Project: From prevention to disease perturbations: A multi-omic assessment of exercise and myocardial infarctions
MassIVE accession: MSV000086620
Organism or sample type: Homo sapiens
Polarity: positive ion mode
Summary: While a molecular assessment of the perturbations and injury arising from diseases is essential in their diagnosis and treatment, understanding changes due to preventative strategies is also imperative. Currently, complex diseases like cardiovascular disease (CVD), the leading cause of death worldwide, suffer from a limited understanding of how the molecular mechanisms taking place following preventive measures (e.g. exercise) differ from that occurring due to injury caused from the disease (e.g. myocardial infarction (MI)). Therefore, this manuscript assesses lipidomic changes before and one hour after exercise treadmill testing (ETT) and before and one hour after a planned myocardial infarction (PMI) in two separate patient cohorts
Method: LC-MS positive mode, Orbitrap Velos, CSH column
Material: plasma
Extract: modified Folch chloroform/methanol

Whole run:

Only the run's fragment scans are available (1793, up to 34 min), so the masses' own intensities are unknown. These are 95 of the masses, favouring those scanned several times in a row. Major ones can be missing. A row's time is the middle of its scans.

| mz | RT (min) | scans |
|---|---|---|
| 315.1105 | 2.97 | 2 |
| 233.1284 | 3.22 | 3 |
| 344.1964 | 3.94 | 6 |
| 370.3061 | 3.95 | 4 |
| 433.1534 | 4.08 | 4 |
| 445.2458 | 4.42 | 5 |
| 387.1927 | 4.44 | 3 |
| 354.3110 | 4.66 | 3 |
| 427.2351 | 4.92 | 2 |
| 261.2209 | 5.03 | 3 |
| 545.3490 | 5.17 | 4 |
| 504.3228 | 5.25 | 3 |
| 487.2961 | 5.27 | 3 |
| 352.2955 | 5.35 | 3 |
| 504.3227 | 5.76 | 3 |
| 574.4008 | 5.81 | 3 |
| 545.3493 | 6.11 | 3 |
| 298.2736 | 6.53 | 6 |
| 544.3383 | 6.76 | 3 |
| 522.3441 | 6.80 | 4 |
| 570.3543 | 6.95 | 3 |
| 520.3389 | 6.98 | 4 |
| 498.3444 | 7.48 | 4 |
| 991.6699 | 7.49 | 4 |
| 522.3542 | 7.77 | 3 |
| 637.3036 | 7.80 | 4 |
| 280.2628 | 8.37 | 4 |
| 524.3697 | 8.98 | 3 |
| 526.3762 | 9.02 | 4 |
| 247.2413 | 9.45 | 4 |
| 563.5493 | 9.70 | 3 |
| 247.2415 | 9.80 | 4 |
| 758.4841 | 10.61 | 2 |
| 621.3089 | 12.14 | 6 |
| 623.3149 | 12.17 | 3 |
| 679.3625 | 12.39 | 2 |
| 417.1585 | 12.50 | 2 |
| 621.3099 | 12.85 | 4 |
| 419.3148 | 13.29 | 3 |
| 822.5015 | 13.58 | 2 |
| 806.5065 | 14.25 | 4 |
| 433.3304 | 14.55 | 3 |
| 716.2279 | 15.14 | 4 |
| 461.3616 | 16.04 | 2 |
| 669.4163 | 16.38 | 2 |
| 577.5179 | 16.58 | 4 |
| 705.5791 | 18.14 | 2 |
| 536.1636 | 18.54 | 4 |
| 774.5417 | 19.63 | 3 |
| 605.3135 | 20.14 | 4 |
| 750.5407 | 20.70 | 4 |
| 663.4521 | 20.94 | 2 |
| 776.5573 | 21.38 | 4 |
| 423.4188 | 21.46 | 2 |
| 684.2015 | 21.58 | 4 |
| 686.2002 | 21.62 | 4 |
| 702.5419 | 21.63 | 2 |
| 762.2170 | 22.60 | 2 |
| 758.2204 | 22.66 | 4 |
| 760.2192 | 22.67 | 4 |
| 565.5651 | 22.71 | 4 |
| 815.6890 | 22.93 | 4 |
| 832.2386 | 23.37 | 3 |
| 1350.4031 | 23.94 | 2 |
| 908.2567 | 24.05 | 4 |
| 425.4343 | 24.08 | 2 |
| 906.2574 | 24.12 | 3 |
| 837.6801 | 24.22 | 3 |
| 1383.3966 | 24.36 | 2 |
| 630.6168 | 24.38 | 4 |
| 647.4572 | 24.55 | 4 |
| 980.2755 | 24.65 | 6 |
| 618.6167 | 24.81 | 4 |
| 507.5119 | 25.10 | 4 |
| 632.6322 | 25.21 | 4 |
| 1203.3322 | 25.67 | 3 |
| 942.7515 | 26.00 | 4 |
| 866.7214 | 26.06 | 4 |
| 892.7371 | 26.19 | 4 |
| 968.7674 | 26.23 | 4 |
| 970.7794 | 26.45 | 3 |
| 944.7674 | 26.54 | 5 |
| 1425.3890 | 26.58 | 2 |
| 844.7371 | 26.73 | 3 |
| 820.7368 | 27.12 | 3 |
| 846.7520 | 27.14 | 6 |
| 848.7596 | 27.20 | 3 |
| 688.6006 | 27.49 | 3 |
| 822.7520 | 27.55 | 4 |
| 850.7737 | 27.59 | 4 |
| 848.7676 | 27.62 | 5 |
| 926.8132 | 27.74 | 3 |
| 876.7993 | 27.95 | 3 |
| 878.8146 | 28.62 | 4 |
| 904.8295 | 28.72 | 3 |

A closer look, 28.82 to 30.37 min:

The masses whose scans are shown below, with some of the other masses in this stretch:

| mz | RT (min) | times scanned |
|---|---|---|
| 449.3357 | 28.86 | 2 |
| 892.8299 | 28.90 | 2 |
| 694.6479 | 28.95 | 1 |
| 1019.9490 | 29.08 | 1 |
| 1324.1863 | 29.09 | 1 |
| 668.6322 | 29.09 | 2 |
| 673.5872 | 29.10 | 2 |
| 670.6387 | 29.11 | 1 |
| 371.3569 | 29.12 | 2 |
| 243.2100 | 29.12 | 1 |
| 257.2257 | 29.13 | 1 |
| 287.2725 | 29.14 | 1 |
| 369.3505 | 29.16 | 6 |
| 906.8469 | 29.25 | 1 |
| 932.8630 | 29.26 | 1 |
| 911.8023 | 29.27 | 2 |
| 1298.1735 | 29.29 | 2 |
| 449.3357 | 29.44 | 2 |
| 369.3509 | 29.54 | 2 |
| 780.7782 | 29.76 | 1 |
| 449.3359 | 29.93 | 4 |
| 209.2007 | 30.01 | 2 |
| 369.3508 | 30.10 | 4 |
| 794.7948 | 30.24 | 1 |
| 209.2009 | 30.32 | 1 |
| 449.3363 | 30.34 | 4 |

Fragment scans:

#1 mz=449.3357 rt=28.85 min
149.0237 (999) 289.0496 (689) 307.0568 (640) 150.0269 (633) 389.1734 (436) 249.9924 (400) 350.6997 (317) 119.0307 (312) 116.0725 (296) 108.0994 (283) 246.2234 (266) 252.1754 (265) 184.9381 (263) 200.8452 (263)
Best ion formula, uncertain: C26H45N2O4+. This scan alone may not settle the call.

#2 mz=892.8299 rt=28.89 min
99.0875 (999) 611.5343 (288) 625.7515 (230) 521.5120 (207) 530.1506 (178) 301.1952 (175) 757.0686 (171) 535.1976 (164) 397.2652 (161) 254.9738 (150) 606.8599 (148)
Best ion formula, uncertain: C56H110NO6+. This scan alone may not settle the call.

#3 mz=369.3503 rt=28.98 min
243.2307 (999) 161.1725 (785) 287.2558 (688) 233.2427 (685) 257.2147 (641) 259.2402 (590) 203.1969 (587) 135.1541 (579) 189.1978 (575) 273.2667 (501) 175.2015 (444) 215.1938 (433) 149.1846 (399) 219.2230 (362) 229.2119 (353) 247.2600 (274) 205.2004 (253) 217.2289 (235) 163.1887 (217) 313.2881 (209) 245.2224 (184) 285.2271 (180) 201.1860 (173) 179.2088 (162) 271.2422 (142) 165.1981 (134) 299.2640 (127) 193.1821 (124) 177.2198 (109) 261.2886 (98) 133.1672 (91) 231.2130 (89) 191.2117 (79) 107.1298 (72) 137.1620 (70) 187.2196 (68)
Best ion formula, uncertain: C27H45+. This scan alone may not settle the call. Much of the strong signal is not assigned to this ion.

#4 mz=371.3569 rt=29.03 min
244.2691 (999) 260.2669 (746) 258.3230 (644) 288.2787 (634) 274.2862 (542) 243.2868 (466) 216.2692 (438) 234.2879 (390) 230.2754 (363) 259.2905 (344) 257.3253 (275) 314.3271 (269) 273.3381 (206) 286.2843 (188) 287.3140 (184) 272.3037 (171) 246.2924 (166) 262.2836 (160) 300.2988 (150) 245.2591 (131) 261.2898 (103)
Best ion formula, uncertain: C27H45+. The selected precursor is its M+2 isotope peak.

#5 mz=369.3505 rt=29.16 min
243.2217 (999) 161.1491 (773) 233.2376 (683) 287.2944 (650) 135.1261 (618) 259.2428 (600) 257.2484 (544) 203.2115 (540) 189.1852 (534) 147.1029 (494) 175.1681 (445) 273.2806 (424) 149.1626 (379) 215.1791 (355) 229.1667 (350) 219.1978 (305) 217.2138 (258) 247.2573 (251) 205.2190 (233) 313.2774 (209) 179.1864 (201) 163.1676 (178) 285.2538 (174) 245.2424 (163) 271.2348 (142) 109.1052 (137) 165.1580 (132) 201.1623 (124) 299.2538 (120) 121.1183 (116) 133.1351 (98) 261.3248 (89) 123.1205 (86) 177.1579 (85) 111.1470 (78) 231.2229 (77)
Best ion formula, uncertain: C27H45+. This scan alone may not settle the call. Much of the strong signal is not assigned to this ion.

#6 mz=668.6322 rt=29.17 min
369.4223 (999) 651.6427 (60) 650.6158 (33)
The ion is C45H82NO2+. This scan alone may not settle the call. Much of the strong signal is not assigned to this ion.

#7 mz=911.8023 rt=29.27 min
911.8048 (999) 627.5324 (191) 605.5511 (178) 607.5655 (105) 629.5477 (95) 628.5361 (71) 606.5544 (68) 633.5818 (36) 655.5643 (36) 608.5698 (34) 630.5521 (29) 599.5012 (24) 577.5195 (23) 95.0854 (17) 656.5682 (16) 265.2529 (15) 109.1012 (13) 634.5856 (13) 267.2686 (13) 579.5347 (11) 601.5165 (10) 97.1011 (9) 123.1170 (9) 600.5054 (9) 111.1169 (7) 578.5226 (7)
Likely formula C57H108O6 ([M+Na]+, ion C57H108NaO6+). Likely class: Glycerolipids.
Fragment ions: 95.0854 = C7H11+; 97.1011 = C7H13+; 109.1012 = C8H13+; 123.1170 = C9H15+; 265.2529 = C18H33O+; 267.2686 = C18H35O+; 577.5195 = C37H69O4+; 579.5347 = C37H71O4+; 599.5012 = C37H68NaO4+; 601.5165 = C37H70NaO4+; 605.5511 = C39H73O4+; 627.5324 = C39H72NaO4+; 629.5477 = C39H74NaO4+; 633.5818 = C41H77O4+; 655.5643 = C41H76NaO4+; 911.8048 = C57H108NaO6+ precursor

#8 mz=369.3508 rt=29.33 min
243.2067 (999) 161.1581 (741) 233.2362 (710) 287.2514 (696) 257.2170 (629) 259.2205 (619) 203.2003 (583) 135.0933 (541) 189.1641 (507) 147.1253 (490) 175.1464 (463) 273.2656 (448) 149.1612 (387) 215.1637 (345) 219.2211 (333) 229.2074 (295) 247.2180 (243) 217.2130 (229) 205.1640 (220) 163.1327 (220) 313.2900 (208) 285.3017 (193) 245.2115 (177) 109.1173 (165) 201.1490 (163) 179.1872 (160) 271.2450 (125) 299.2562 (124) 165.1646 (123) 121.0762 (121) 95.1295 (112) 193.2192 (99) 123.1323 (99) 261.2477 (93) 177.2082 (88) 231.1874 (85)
Best ion formula, uncertain: C27H45+. This scan alone may not settle the call. Much of the strong signal is not assigned to this ion.

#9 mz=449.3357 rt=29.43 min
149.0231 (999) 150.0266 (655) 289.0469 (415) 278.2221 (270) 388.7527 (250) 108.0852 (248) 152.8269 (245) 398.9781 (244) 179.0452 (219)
Best ion formula, uncertain: C26H45N2O4+. This scan alone may not settle the call.

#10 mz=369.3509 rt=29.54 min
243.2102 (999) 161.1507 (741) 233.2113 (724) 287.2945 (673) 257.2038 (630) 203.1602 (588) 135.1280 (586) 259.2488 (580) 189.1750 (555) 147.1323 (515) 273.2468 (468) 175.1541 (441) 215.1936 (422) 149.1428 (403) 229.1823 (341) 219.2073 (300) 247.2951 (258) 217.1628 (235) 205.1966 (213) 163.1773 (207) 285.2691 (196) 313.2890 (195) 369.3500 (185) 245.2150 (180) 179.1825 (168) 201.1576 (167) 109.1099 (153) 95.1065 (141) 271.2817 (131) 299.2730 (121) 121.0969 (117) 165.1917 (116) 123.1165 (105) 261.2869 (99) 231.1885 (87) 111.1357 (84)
Best ion formula, uncertain: C27H45+. Much of the strong signal is not assigned to this ion.

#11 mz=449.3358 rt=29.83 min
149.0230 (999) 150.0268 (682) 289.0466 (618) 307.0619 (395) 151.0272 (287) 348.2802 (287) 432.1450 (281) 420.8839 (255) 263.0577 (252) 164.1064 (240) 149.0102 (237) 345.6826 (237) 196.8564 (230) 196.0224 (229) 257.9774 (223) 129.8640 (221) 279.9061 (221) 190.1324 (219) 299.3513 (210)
Best ion formula, uncertain: C26H45N2O4+. This scan alone may not settle the call.

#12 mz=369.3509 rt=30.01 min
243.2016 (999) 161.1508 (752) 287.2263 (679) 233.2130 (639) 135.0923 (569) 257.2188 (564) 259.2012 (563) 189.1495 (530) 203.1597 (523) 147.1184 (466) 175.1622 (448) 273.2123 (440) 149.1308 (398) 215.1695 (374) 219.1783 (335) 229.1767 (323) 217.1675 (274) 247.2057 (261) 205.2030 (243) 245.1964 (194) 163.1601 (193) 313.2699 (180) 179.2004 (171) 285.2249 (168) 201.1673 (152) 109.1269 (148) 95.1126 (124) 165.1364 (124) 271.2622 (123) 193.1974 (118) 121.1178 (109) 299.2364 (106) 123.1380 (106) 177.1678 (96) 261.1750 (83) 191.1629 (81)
Best ion formula, uncertain: C27H45+. This scan alone may not settle the call. Much of the strong signal is not assigned to this ion.

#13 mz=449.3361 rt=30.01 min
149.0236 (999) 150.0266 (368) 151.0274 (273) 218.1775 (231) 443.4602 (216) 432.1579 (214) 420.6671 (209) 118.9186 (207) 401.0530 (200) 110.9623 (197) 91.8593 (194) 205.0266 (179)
Best ion formula, uncertain: C26H45N2O4+.

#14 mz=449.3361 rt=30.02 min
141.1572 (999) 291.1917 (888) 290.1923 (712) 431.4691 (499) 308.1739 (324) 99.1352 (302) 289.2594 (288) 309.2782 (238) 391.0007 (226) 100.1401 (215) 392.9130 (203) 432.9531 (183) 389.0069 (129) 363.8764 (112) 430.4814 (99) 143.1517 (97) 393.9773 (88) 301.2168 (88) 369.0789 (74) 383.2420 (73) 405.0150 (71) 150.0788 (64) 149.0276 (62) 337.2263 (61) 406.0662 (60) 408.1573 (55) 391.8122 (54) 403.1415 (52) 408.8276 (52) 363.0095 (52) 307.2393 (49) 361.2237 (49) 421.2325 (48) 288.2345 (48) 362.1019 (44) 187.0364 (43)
Best ion formula, uncertain: C26H45N2O4+. This scan alone may not settle the call. Much of the strong signal is not assigned to this ion.

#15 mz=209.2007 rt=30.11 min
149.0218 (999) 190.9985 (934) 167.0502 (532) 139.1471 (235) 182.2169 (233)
The ion is C13H25N2+. This scan alone may not settle the call. Much of the strong signal is not assigned to this ion.

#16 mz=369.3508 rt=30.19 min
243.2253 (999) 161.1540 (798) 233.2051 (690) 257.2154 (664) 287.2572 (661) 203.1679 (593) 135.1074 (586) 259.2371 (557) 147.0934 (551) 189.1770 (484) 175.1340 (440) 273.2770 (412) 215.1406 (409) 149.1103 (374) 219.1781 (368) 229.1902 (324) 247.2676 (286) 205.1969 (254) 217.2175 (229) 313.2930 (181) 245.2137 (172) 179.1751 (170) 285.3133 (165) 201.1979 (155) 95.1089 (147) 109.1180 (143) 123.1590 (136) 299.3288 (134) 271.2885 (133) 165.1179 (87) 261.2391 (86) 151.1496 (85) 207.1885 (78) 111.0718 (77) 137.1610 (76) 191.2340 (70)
The ion is C27H45+. This scan alone may not settle the call. Much of the strong signal is not assigned to this ion.

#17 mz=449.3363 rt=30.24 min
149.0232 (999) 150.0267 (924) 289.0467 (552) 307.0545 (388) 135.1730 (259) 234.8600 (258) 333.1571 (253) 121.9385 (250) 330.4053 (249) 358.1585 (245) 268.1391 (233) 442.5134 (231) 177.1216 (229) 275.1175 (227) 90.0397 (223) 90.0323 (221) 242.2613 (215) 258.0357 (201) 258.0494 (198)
Best ion formula, uncertain: C26H45N2O4+.

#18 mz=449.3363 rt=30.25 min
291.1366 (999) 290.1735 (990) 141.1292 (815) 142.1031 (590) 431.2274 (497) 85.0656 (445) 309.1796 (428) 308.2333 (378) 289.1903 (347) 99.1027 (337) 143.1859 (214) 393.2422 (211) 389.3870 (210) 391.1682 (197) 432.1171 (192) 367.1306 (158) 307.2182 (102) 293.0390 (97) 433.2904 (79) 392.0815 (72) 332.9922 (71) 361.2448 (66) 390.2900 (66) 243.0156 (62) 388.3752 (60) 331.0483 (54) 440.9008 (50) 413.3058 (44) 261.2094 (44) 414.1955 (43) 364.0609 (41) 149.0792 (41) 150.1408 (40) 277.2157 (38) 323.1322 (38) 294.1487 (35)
Best ion formula, uncertain: C26H45N2O4+. This scan alone may not settle the call.

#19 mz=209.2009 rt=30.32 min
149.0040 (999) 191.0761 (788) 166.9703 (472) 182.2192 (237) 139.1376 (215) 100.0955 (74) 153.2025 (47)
Likely siloxane background ion. This scan alone may not settle the call.

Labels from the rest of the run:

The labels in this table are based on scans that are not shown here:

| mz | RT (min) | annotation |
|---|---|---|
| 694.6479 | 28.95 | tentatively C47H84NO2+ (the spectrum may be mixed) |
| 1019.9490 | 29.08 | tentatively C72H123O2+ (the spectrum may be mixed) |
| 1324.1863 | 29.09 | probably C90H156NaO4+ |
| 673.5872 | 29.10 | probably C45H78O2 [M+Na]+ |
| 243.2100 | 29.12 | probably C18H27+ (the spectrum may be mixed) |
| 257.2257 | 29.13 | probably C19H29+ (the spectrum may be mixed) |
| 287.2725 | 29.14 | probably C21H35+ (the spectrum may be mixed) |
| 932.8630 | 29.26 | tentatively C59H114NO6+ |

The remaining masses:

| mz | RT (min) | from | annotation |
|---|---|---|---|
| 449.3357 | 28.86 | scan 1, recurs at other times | tentatively C26H45N2O4+ (perhaps background, or a peak's tail) |
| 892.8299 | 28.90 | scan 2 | tentatively C56H110NO6+ |
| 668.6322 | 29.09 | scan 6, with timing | probably [M+NH4]+ of the molecule that gives 673.5872 (C45H78O2) |
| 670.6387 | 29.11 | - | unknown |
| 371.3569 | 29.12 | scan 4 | perhaps an isotope peak of C27H45+ |
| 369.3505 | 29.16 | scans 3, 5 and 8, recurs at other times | tentatively C27H45+ (the spectrum may be mixed) (perhaps background, or a peak's tail) |
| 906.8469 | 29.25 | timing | probably [M+NH4]+ of the molecule that gives 911.8023 (C57H108O6) |
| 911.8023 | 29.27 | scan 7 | probably C57H108O6 [M+Na]+ |
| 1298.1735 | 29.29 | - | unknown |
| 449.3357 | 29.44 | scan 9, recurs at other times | tentatively C26H45N2O4+ (perhaps background, or a peak's tail) |
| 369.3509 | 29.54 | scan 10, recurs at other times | tentatively C27H45+ (the spectrum may be mixed) (perhaps background, or a peak's tail) |
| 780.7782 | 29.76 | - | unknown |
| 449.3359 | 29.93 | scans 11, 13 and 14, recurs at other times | tentatively C26H45N2O4+ (perhaps background, or a peak's tail) |
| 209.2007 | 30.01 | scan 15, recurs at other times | probably C13H25N2+ (the spectrum may be mixed) (perhaps background, or a peak's tail) |
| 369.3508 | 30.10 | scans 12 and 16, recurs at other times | tentatively C27H45+ (the spectrum may be mixed) (perhaps background, or a peak's tail) |
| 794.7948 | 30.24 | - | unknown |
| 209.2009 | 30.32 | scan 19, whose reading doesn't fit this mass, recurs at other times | unknown (perhaps background, or a peak's tail) |
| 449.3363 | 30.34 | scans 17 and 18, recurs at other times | tentatively C26H45N2O4+ (perhaps background, or a peak's tail) |

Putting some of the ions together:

- At 29.10 min, 2 masses probably come from one molecule, C45H78O2: 673.5872 [M+Na]+ and 668.6322 [M+NH4]+.
- At 29.27 min, 2 masses probably come from one molecule, C57H108O6: 911.8023 [M+Na]+ and 906.8469 [M+NH4]+.